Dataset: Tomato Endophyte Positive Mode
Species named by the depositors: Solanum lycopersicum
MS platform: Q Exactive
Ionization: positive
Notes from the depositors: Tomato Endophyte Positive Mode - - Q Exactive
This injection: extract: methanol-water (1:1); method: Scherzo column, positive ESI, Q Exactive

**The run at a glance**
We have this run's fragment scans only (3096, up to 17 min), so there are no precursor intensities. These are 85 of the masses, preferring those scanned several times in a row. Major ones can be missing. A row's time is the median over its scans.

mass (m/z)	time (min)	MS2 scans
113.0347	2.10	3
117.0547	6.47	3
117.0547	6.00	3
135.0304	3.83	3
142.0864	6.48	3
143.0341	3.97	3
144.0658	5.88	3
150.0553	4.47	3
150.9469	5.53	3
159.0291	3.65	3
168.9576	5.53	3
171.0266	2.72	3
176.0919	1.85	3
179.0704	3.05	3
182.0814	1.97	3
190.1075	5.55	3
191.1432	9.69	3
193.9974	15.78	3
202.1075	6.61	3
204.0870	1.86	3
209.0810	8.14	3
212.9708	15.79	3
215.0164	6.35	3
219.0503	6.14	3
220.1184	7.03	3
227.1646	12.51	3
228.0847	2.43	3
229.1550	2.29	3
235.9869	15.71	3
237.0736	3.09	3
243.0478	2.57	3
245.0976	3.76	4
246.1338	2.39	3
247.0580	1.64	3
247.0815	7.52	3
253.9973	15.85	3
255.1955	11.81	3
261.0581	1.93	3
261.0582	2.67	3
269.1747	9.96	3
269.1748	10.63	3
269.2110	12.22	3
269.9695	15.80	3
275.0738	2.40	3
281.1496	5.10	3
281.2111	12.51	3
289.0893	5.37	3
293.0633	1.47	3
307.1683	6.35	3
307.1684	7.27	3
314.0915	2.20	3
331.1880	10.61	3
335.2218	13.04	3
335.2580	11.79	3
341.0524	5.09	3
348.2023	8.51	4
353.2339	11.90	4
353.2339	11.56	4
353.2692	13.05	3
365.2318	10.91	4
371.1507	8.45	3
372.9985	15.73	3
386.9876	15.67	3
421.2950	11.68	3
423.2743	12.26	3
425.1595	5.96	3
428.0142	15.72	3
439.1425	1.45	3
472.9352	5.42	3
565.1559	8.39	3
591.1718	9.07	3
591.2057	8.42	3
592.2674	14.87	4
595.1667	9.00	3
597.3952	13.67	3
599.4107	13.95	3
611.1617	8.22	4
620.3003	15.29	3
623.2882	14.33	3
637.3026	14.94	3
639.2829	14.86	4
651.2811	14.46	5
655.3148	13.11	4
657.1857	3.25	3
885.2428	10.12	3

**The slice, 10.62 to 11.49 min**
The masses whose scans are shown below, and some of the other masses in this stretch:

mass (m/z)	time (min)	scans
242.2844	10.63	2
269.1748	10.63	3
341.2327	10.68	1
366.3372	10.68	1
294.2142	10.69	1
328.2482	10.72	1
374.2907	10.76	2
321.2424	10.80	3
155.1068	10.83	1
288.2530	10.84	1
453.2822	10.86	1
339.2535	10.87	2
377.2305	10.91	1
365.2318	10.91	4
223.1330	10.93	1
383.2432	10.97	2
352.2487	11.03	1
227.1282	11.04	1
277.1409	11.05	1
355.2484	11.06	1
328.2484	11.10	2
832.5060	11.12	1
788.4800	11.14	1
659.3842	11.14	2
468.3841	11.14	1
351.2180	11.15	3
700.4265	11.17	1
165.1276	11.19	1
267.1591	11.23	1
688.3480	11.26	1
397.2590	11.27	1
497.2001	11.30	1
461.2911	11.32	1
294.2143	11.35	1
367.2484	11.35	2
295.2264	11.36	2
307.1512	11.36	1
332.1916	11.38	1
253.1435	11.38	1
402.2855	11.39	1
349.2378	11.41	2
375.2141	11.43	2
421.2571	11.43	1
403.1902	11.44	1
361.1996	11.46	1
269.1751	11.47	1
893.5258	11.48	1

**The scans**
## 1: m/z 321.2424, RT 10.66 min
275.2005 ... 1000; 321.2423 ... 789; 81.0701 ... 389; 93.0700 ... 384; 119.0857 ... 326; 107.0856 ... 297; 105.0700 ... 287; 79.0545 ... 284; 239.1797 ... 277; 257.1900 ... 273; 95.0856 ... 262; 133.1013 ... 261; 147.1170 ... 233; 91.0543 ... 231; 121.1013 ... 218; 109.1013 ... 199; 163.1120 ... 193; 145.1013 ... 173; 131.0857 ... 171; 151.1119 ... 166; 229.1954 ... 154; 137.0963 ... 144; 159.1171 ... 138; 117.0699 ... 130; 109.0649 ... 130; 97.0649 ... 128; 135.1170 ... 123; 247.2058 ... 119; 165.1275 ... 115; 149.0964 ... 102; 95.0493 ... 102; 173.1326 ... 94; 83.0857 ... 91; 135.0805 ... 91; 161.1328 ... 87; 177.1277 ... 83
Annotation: A weak lead: FA 18:4;O ethyl ester, C20H32O3, [M+H]+.
Annotated peaks: 79.0545 = C6H7+; 81.0701 = C6H9+; 83.0857 = C6H11+; 91.0543 = C7H7+; 93.0700 = C7H9+; 95.0493 = C6H7O+; 95.0856 = C7H11+; 97.0649 = C6H9O+; 105.0700 = C8H9+; 107.0856 = C8H11+; 109.0649 = C7H9O+; 109.1013 = C8H13+; 117.0699 = C9H9+; 119.0857 = C9H11+; 121.1013 = C9H13+; 131.0857 = C10H11+; 133.1013 = C10H13+; 135.0805 = C9H11O+; 135.1170 = C10H15+; 137.0963 = C9H13O+; 145.1013 = C11H13+; 147.1170 = C11H15+; 149.0964 = C10H13O+; 151.1119 = C10H15O+; 159.1171 = C12H15+; 161.1328 = C12H17+; 163.1120 = C11H15O+; 165.1275 = C11H17O+; 173.1326 = C13H17+; 177.1277 = C12H17O+; 229.1954 = C17H25+ loss of C3H8O3; 239.1797 = C18H23+; 247.2058 = C17H27O+ loss of C3H6O2; 257.1900 = C18H25O+; 275.2005 = C18H27O2+ loss of C2H6O; 321.2423 = C20H33O3+ precursor

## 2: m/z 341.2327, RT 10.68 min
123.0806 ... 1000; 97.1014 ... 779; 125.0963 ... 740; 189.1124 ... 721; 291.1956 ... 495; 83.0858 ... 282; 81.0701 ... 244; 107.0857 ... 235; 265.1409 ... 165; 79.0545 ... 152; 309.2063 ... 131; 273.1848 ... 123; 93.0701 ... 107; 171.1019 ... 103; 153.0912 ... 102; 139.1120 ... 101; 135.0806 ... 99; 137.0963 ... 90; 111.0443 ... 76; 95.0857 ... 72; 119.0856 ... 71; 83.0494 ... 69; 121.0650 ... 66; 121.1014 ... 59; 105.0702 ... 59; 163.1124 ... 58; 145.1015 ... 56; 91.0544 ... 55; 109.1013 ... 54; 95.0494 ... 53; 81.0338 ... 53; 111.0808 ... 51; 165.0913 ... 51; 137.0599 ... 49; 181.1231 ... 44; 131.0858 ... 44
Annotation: A weak lead: FA 18:3;O3 methyl ester, C19H32O5, [M+H]+.
Annotated peaks: 79.0545 = C6H7+; 81.0338 = C5H5O+; 81.0701 = C6H9+; 83.0494 = C5H7O+; 83.0858 = C6H11+; 91.0544 = C7H7+; 93.0701 = C7H9+; 95.0494 = C6H7O+; 95.0857 = C7H11+; 97.1014 = C7H13+; 105.0702 = C8H9+; 107.0857 = C8H11+; 109.1013 = C8H13+; 111.0443 = C6H7O2+; 111.0808 = C7H11O+; 119.0856 = C9H11+; 121.0650 = C8H9O+; 121.1014 = C9H13+; 123.0806 = C8H11O+; 125.0963 = C8H13O+; 131.0858 = C10H11+; 135.0806 = C9H11O+; 137.0599 = C8H9O2+; 137.0963 = C9H13O+; 139.1120 = C9H15O+; 145.1015 = C11H13+; 153.0912 = C9H13O2+; 163.1124 = C11H15O+; 165.0913 = C10H13O2+; 171.1019 = C9H15O3+; 181.1231 = C11H17O2+; 189.1124 = C9H17O4+; 273.1848 = C18H25O2+; 291.1956 = C18H27O3+; 309.2063 = C18H29O4+ loss of CH4O

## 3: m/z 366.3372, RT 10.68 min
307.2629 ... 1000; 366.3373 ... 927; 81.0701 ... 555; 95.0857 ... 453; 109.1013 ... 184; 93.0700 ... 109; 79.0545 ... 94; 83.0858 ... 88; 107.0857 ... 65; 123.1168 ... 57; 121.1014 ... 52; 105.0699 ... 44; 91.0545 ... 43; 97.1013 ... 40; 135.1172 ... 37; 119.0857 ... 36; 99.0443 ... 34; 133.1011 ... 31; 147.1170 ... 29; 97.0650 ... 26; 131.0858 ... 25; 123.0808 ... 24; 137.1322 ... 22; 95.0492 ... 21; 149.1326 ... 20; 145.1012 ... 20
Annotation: A weak lead: FA 18:2 ester of choline, C23H44NO2, [M]+.
Annotated peaks: 79.0545 = C6H7+; 81.0701 = C6H9+; 83.0858 = C6H11+; 91.0545 = C7H7+; 93.0700 = C7H9+; 95.0857 = C7H11+; 105.0699 = C8H9+; 107.0857 = C8H11+; 109.1013 = C8H13+; 121.1014 = C9H13+; 123.1168 = C9H15+; 307.2629 = C20H35O2+ loss of C3H9N; 366.3373 = C23H44NO2+ precursor

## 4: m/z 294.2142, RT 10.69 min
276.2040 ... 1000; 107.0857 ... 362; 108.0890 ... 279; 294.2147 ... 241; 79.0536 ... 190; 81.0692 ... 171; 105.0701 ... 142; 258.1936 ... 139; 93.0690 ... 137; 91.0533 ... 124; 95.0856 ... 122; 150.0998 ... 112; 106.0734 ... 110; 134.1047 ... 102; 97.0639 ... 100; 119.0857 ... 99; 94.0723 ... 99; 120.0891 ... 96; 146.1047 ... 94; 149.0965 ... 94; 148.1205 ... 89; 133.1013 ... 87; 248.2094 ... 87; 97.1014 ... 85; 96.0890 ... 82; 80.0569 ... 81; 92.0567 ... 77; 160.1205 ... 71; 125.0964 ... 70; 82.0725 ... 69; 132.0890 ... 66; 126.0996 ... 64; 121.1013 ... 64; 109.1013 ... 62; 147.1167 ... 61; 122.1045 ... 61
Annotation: Composition C18H29O3+; not identified further. What was isolated is the M+1 isotope of that ion.

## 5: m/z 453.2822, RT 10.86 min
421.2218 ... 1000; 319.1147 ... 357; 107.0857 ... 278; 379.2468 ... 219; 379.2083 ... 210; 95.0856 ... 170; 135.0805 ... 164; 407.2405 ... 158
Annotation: Losses from the precursor: C2H6O to 407.2405. Low-mass fragments fit 135.0805 C9H11O+, 107.0857 C8H11+, 95.0856 C7H11+.

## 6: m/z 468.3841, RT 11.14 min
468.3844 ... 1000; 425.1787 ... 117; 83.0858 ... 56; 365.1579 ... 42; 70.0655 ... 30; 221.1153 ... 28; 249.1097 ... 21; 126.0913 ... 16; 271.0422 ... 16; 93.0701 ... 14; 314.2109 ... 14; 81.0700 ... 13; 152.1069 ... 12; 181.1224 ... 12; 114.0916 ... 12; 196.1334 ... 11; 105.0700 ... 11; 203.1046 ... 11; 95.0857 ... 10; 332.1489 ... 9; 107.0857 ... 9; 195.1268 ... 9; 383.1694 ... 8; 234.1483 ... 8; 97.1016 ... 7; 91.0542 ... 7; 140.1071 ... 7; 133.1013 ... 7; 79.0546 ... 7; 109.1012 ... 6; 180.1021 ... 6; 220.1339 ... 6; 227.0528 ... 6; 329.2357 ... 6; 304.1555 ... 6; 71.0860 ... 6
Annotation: Low-mass fragments fit 152.1069 C9H14NO+, 140.1071 C8H14NO+, 133.1013 C10H13+, 126.0913 C7H12NO+, 114.0916 C6H12NO+, 109.1012 C8H13+, 107.0857 C8H11+, 105.0700 C8H9+, 97.1016 C7H13+, 95.0857 C7H11+, 93.0701 C7H9+, 91.0542 C7H7+, 83.0858 C6H11+, 81.0700 C6H9+, 79.0546 C6H7+, 70.0655 C4H8N+. Possible markers: 70.0655 (proline immonium).

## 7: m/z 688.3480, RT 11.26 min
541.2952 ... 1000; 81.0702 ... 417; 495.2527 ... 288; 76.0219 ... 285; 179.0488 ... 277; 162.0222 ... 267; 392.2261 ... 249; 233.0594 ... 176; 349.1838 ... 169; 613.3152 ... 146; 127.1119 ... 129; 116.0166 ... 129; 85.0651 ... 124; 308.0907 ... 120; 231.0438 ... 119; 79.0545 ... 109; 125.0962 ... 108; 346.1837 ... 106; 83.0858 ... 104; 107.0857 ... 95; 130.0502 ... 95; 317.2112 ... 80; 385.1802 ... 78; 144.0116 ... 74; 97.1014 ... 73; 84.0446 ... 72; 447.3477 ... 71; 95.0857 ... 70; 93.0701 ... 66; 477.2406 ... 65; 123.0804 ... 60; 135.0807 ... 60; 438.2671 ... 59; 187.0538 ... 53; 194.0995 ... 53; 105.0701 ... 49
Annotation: C32H54N3O11S+; most likely C32H53N3O11S as [M+H]+. No structure assigned.
Annotated peaks: 76.0219 = C2H6NS+; 79.0545 = C6H7+; 81.0702 = C6H9+; 83.0858 = C6H11+; 84.0446 = C4H6NO+; 85.0651 = C5H9O+; 93.0701 = C7H9+; 95.0857 = C7H11+; 97.1014 = C7H13+; 105.0701 = C8H9+; 107.0857 = C8H11+; 116.0166 = C4H6NOS+; 123.0804 = C8H11O+; 125.0962 = C8H13O+; 127.1119 = C8H15O+; 130.0502 = C5H8NO3+; 135.0807 = C9H11O+; 144.0116 = C5H6NO2S+; 162.0222 = C5H8NO3S+; 194.0995 = C11H16NS+; 308.0907 = C10H18N3O6S+; 317.2112 = C20H29O3+; 349.1838 = C20H29O3S+; 385.1802 = C18H29N2O5S+; 392.2261 = C22H34NO3S+; 438.2671 = C24H40NO4S+; 447.3477 = C28H47O4+; 495.2527 = C25H39N2O6S+; 541.2952 = C27H45N2O7S+; 613.3152 = C30H49N2O9S+ loss of C2H5NO2

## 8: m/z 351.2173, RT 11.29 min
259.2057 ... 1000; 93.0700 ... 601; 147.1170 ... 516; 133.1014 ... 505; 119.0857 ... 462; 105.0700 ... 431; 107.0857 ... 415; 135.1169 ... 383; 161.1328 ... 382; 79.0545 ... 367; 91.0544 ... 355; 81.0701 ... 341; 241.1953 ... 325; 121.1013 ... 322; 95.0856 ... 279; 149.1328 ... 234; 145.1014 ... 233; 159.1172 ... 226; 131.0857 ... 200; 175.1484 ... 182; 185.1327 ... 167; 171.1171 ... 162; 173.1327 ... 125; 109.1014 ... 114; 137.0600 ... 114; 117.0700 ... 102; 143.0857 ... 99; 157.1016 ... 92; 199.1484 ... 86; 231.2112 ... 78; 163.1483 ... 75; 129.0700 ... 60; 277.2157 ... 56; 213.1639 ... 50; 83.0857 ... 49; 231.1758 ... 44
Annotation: Composition C20H31O5+; not identified further. This scan alone may not settle the call.
Annotated peaks: 79.0545 = C6H7+; 81.0701 = C6H9+; 83.0857 = C6H11+; 91.0544 = C7H7+; 93.0700 = C7H9+; 95.0856 = C7H11+; 105.0700 = C8H9+; 107.0857 = C8H11+; 109.1014 = C8H13+; 117.0700 = C9H9+; 119.0857 = C9H11+; 121.1013 = C9H13+; 129.0700 = C10H9+; 131.0857 = C10H11+; 133.1014 = C10H13+; 135.1169 = C10H15+; 137.0600 = C8H9O2+; 143.0857 = C11H11+; 145.1014 = C11H13+; 147.1170 = C11H15+; 149.1328 = C11H17+; 157.1016 = C12H13+; 159.1172 = C12H15+; 161.1328 = C12H17+; 163.1483 = C12H19+; 171.1171 = C13H15+; 173.1327 = C13H17+; 175.1484 = C13H19+; 185.1327 = C14H17+; 199.1484 = C15H19+; 213.1639 = C16H21+; 231.2112 = C17H27+; 241.1953 = C18H25+; 259.2057 = C18H27O+ loss of C2H4O4; 277.2157 = C18H29O2+ loss of C2H2O3

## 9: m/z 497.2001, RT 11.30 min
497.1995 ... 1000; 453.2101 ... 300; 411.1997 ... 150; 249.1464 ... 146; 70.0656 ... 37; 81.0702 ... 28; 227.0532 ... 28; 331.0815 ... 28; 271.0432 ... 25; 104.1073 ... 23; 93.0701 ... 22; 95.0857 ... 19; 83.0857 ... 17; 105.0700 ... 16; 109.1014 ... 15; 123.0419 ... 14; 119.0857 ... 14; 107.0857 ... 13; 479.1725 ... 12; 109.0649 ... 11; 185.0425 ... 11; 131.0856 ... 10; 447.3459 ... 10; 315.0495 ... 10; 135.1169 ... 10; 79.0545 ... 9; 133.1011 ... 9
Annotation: Losses from the precursor: CO2 to 453.2101, C3H2O3 to 411.1997. Low-mass fragments fit 109.1014 C8H13+, 105.0700 C8H9+, 104.1073 C5H14NO+, 95.0857 C7H11+, 93.0701 C7H9+, 83.0857 C6H11+, 81.0702 C6H9+, 70.0656 C4H8N+.

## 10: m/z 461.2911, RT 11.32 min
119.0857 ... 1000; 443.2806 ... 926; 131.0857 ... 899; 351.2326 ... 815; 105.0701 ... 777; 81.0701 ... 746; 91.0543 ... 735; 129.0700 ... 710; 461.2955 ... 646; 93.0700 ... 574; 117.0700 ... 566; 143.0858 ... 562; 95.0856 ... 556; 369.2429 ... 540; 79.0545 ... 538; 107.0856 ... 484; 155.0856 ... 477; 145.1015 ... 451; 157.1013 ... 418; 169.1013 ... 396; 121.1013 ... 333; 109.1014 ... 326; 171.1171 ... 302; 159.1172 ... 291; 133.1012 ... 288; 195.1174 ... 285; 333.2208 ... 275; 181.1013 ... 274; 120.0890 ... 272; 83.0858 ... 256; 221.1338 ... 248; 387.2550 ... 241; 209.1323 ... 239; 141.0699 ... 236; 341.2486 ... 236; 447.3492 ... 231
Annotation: Losses from the precursor: H2O to 443.2806. Candidate ion formulas, none certain: C27H41O6+, score 0.78; C28H37N4O2+, score 0.13. Under C27H41O6+: peaks explained: 443.2806 C27H39O5+, 387.2550 C24H35O4+, 369.2429 C24H33O3+, 351.2326 C24H31O2+, 341.2486 C23H33O2+, 333.2208 C24H29O+, 209.1323 C16H17+, 195.1174 C15H15+, 181.1013 C14H13+, 171.1171 C13H15+, 169.1013 C13H13+, 159.1172 C12H15+, 157.1013 C12H13+, 155.0856 C12H11+, 145.1015 C11H13+, 143.0858 C11H11+, 141.0699 C11H9+, 133.1012 C10H13+, 131.0857 C10H11+, 129.0700 C10H9+, 121.1013 C9H13+, 119.0857 C9H11+, 117.0700 C9H9+, 109.1014 C8H13+, 107.0856 C8H11+, 105.0701 C8H9+, 95.0856 C7H11+, 93.0700 C7H9+, 91.0543 C7H7+, 83.0858 C6H11+, 81.0701 C6H9+, 79.0545 C6H7+.

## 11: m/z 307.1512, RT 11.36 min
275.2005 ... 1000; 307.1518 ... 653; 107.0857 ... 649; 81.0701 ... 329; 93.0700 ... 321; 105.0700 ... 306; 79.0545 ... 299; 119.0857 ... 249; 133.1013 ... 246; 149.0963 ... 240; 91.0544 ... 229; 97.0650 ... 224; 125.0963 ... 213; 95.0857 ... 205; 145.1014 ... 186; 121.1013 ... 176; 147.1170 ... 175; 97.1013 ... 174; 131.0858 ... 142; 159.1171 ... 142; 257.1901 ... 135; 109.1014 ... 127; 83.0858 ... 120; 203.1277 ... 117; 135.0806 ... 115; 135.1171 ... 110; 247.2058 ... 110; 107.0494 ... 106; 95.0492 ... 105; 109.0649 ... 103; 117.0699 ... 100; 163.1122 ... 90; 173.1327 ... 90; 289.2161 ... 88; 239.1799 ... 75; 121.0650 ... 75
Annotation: Best ion formula, uncertain: C15H24NaO5+. Another ion of the same compound would help confirm this.
Annotated peaks: 79.0545 = C6H7+; 81.0701 = C6H9+; 83.0858 = C6H11+; 91.0544 = C7H7+; 93.0700 = C7H9+; 95.0492 = C6H7O+; 95.0857 = C7H11+; 97.0650 = C6H9O+; 97.1013 = C7H13+; 105.0700 = C8H9+; 107.0494 = C7H7O+; 107.0857 = C8H11+; 109.0649 = C7H9O+; 109.1014 = C8H13+; 117.0699 = C9H9+; 119.0857 = C9H11+; 121.0650 = C8H9O+; 121.1013 = C9H13+; 125.0963 = C8H13O+; 131.0858 = C10H11+; 133.1013 = C10H13+; 135.0806 = C9H11O+; 135.1171 = C10H15+; 145.1014 = C11H13+; 147.1170 = C11H15+; 149.0963 = C10H13O+; 159.1171 = C12H15+; 163.1122 = C11H15O+; 173.1327 = C13H17+; 203.1277 = C10H19O4+; 307.1518 = C15H24NaO5+ precursor

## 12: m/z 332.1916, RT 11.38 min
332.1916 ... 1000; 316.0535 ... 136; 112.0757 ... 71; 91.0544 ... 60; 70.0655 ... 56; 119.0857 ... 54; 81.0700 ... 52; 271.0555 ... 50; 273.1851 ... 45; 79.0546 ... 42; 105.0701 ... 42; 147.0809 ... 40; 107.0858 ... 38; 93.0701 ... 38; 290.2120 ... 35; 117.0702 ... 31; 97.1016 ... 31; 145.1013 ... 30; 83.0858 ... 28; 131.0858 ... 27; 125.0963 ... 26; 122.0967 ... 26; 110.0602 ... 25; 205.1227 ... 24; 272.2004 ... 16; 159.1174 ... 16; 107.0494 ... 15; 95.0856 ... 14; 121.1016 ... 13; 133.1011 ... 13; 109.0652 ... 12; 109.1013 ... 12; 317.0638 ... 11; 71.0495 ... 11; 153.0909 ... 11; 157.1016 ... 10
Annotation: Low-mass fragments fit 131.0858 C10H11+, 125.0963 C8H13O+, 122.0967 C8H12N+, 121.1016 C9H13+, 119.0857 C9H11+, 117.0702 C9H9+, 112.0757 C6H10NO+, 110.0602 C6H8NO+, 109.1013 C8H13+, 109.0652 C7H9O+, 107.0858 C8H11+, 107.0494 C7H7O+, 105.0701 C8H9+, 97.1016 C7H13+, 95.0856 C7H11+, 93.0701 C7H9+, 91.0544 C7H7+, 83.0858 C6H11+, 81.0700 C6H9+, 79.0546 C6H7+, 71.0495 C4H7O+, 70.0655 C4H8N+. Possible markers: 91.0544 (benzyl or tropylium), 70.0655 (proline immonium).

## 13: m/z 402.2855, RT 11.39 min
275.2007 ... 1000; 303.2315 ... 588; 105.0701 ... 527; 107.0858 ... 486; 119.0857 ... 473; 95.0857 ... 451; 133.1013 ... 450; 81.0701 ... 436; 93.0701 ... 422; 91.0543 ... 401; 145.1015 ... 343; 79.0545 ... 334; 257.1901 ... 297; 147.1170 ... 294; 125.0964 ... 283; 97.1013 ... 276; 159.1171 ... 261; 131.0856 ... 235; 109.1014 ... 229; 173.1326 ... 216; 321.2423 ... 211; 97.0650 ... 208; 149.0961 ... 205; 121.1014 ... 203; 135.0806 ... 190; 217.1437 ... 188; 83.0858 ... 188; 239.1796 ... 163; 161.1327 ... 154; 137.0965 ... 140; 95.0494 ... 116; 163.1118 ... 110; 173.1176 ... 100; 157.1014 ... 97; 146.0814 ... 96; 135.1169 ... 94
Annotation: A weak lead: MG 18:3;O2, C21H36O6, [M+NH4]+.
Annotated peaks: 79.0545 = C6H7+; 81.0701 = C6H9+; 83.0858 = C6H11+; 91.0543 = C7H7+; 93.0701 = C7H9+; 95.0494 = C6H7O+; 95.0857 = C7H11+; 97.0650 = C6H9O+; 97.1013 = C7H13+; 105.0701 = C8H9+; 107.0858 = C8H11+; 109.1014 = C8H13+; 119.0857 = C9H11+; 121.1014 = C9H13+; 125.0964 = C8H13O+; 131.0856 = C10H11+; 133.1013 = C10H13+; 135.0806 = C9H11O+; 135.1169 = C10H15+; 137.0965 = C9H13O+; 145.1015 = C11H13+; 147.1170 = C11H15+; 149.0961 = C10H13O+; 157.1014 = C12H13+; 159.1171 = C12H15+; 161.1327 = C12H17+; 163.1118 = C11H15O+; 173.1176 = C9H17O3+; 173.1326 = C13H17+; 217.1437 = C11H21O4+; 239.1796 = C18H23+; 257.1901 = C18H25O+; 275.2007 = C18H27O2+; 303.2315 = C20H31O2+; 321.2423 = C20H33O3+

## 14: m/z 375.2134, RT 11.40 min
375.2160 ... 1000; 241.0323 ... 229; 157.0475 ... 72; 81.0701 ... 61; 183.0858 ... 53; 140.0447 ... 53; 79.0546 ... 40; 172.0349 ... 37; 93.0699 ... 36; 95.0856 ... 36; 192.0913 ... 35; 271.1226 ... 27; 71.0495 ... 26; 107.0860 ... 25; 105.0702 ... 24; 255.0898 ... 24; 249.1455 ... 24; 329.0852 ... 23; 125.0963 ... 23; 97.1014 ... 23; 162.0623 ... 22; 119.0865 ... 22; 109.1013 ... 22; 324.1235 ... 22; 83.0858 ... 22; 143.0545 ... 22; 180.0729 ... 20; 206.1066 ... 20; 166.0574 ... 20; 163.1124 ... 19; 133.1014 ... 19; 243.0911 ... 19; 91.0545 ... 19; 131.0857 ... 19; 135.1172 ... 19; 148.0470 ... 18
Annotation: C20H32NaO5+; most likely C20H32O5 as [M+Na]+. No structure assigned. This scan alone may not settle the call.
Candidates for C20H32O5 [M+Na]+, with the chance of each: 0.29 PGI2, CCCCCC(O)C=CC1C(O)CC2OC(=CCCCC(=O)O)CC21; 0.04 C=CCC(C)(O)C12OC3CCC(C)(C)C1C(C)OC(=O)C3OC2(C)C; 0.67 none of these
Annotated peaks: 71.0495 = C4H7O+; 79.0546 = C6H7+; 81.0701 = C6H9+; 83.0858 = C6H11+; 91.0545 = C7H7+; 93.0699 = C7H9+; 95.0856 = C7H11+; 97.1014 = C7H13+; 105.0702 = C8H9+; 107.0860 = C8H11+; 109.1013 = C8H13+; 119.0865 = C9H11+; 125.0963 = C8H13O+; 131.0857 = C10H11+; 133.1014 = C10H13+; 135.1172 = C10H15+; 157.0475 = C5H10NaO4+; 163.1124 = C11H15O+; 249.1455 = C13H22NaO3+; 375.2160 = C20H32NaO5+ precursor

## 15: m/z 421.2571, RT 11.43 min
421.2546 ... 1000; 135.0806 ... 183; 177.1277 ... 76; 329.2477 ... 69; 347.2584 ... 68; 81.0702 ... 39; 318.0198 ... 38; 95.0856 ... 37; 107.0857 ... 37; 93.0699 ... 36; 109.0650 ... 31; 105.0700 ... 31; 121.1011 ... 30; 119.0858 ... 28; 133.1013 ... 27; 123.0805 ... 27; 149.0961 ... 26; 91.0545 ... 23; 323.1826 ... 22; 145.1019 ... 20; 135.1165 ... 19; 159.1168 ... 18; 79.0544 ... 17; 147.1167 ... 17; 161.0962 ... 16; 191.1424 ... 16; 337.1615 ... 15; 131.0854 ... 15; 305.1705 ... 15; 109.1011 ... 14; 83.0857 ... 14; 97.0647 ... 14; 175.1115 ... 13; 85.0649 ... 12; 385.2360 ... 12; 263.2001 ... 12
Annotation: Low-mass fragments fit 159.1168 C12H15+, 149.0961 C10H13O+, 147.1167 C11H15+, 145.1019 C11H13+, 135.1165 C10H15+, 135.0806 C9H11O+, 133.1013 C10H13+, 131.0854 C10H11+, 123.0805 C8H11O+, 121.1011 C9H13+, 119.0858 C9H11+, 109.1011 C8H13+, 109.0650 C7H9O+, 107.0857 C8H11+, 105.0700 C8H9+, 97.0647 C6H9O+, 95.0856 C7H11+, 93.0699 C7H9+, 91.0545 C7H7+, 85.0649 C5H9O+, 83.0857 C6H11+, 81.0702 C6H9+, 79.0544 C6H7+. Candidate ion formulas, none certain: C24H37O6+, score 0.15. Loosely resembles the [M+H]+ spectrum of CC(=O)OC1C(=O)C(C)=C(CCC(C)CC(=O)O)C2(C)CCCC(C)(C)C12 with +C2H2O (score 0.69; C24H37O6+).

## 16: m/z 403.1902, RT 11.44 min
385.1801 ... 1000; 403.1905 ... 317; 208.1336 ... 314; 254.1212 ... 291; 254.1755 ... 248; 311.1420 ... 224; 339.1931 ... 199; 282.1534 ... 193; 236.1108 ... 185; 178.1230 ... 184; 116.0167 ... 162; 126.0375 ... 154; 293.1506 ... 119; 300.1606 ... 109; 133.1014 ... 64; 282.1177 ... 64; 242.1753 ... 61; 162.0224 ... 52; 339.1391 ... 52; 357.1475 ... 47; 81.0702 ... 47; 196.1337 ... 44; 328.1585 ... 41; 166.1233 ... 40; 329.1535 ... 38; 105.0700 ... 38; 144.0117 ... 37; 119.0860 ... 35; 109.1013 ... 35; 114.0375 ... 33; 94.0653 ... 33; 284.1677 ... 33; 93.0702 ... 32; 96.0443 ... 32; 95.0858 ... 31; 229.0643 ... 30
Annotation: C18H31N2O6S+; most likely C18H30N2O6S as [M+H]+. No structure assigned.
Annotated peaks: 81.0702 = C6H9+; 116.0167 = C4H6NOS+; 126.0375 = C6H8NS+; 133.1014 = C10H13+; 162.0224 = C5H8NO3S+; 178.1230 = C11H16NO+; 196.1337 = C11H18NO2+; 208.1336 = C12H18NO2+; 236.1108 = C13H18NOS+; 242.1753 = C13H24NO3+; 254.1212 = C13H20NO2S+; 254.1755 = C14H24NO3+; 282.1534 = C15H24NO2S+; 293.1506 = C15H21N2O4+; 300.1606 = C18H22NO3+; 311.1420 = C15H23N2O3S+ loss of C3H8O3; 328.1585 = C16H26NO4S+ loss of C2H5NO2; 339.1391 = C16H23N2O4S+; 339.1931 = C17H27N2O5+ loss of CH4OS; 357.1475 = C16H25N2O5S+ loss of C2H6O; 385.1801 = C18H29N2O5S+ loss of H2O; 403.1905 = C18H31N2O6S+ precursor

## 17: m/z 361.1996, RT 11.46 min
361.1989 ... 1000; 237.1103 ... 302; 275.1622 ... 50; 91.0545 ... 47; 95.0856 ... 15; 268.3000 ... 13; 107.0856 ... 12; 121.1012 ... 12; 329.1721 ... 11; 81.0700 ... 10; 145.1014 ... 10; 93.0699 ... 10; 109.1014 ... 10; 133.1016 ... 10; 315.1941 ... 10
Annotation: Low-mass fragments fit 95.0856 C7H11+, 91.0545 C7H7+. Possible markers: 91.0545 (benzyl or tropylium).

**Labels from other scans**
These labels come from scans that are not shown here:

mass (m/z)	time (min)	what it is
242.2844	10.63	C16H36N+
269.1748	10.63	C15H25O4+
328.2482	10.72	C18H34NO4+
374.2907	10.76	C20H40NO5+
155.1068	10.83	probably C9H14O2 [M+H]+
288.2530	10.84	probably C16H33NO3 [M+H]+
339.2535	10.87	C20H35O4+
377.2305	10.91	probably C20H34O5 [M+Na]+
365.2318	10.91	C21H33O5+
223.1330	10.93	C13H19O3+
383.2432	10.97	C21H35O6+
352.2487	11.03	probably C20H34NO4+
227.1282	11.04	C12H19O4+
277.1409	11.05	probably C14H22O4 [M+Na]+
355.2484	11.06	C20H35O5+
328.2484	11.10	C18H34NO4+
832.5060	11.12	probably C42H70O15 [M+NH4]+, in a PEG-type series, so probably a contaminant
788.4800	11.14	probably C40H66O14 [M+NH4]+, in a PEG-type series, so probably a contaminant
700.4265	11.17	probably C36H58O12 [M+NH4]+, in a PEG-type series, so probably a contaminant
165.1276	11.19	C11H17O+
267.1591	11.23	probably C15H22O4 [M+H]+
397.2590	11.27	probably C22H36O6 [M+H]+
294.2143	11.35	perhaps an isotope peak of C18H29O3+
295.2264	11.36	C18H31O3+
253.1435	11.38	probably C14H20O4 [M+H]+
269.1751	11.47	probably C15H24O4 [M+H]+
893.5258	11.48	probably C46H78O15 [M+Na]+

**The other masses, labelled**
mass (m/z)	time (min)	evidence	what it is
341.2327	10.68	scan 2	tentatively FA 18:3;O3 methyl ester, C19H32O5 [M+H]+
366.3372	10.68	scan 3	tentatively FA 18:2 ester of choline, C23H44NO2 [M]+
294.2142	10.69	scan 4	perhaps an isotope peak of C18H29O3+
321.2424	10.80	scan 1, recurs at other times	tentatively FA 18:4;O ethyl ester, C20H32O3 [M+H]+ (perhaps background, or a peak's tail)
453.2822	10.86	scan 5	unknown
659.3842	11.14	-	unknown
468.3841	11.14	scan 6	unknown
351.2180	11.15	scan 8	probably C20H31O5+
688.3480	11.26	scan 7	probably C32H53N3O11S [M+H]+
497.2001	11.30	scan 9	unknown
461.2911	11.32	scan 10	unknown
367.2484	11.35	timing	probably [M+H-H2O]+ of the molecule that gives 402.2855 (tentatively MG 18:3;O2)
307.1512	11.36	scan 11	tentatively C15H24NaO5+
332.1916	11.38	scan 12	unknown
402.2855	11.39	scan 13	tentatively MG 18:3;O2, C21H36O6 [M+NH4]+
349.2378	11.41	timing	probably [M+H-2H2O]+ of the molecule that gives 402.2855 (tentatively MG 18:3;O2)
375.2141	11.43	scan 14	probably C20H32O5 [M+Na]+
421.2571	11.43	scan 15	unknown
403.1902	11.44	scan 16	probably C18H30N2O6S [M+H]+
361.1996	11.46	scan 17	unknown

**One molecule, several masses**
- At 11.39 min, 3 masses probably come from one molecule, tentatively MG 18:3;O2 (C21H36O6): 402.2855 [M+NH4]+, 367.2484 [M+H-H2O]+ and 349.2378 [M+H-2H2O]+.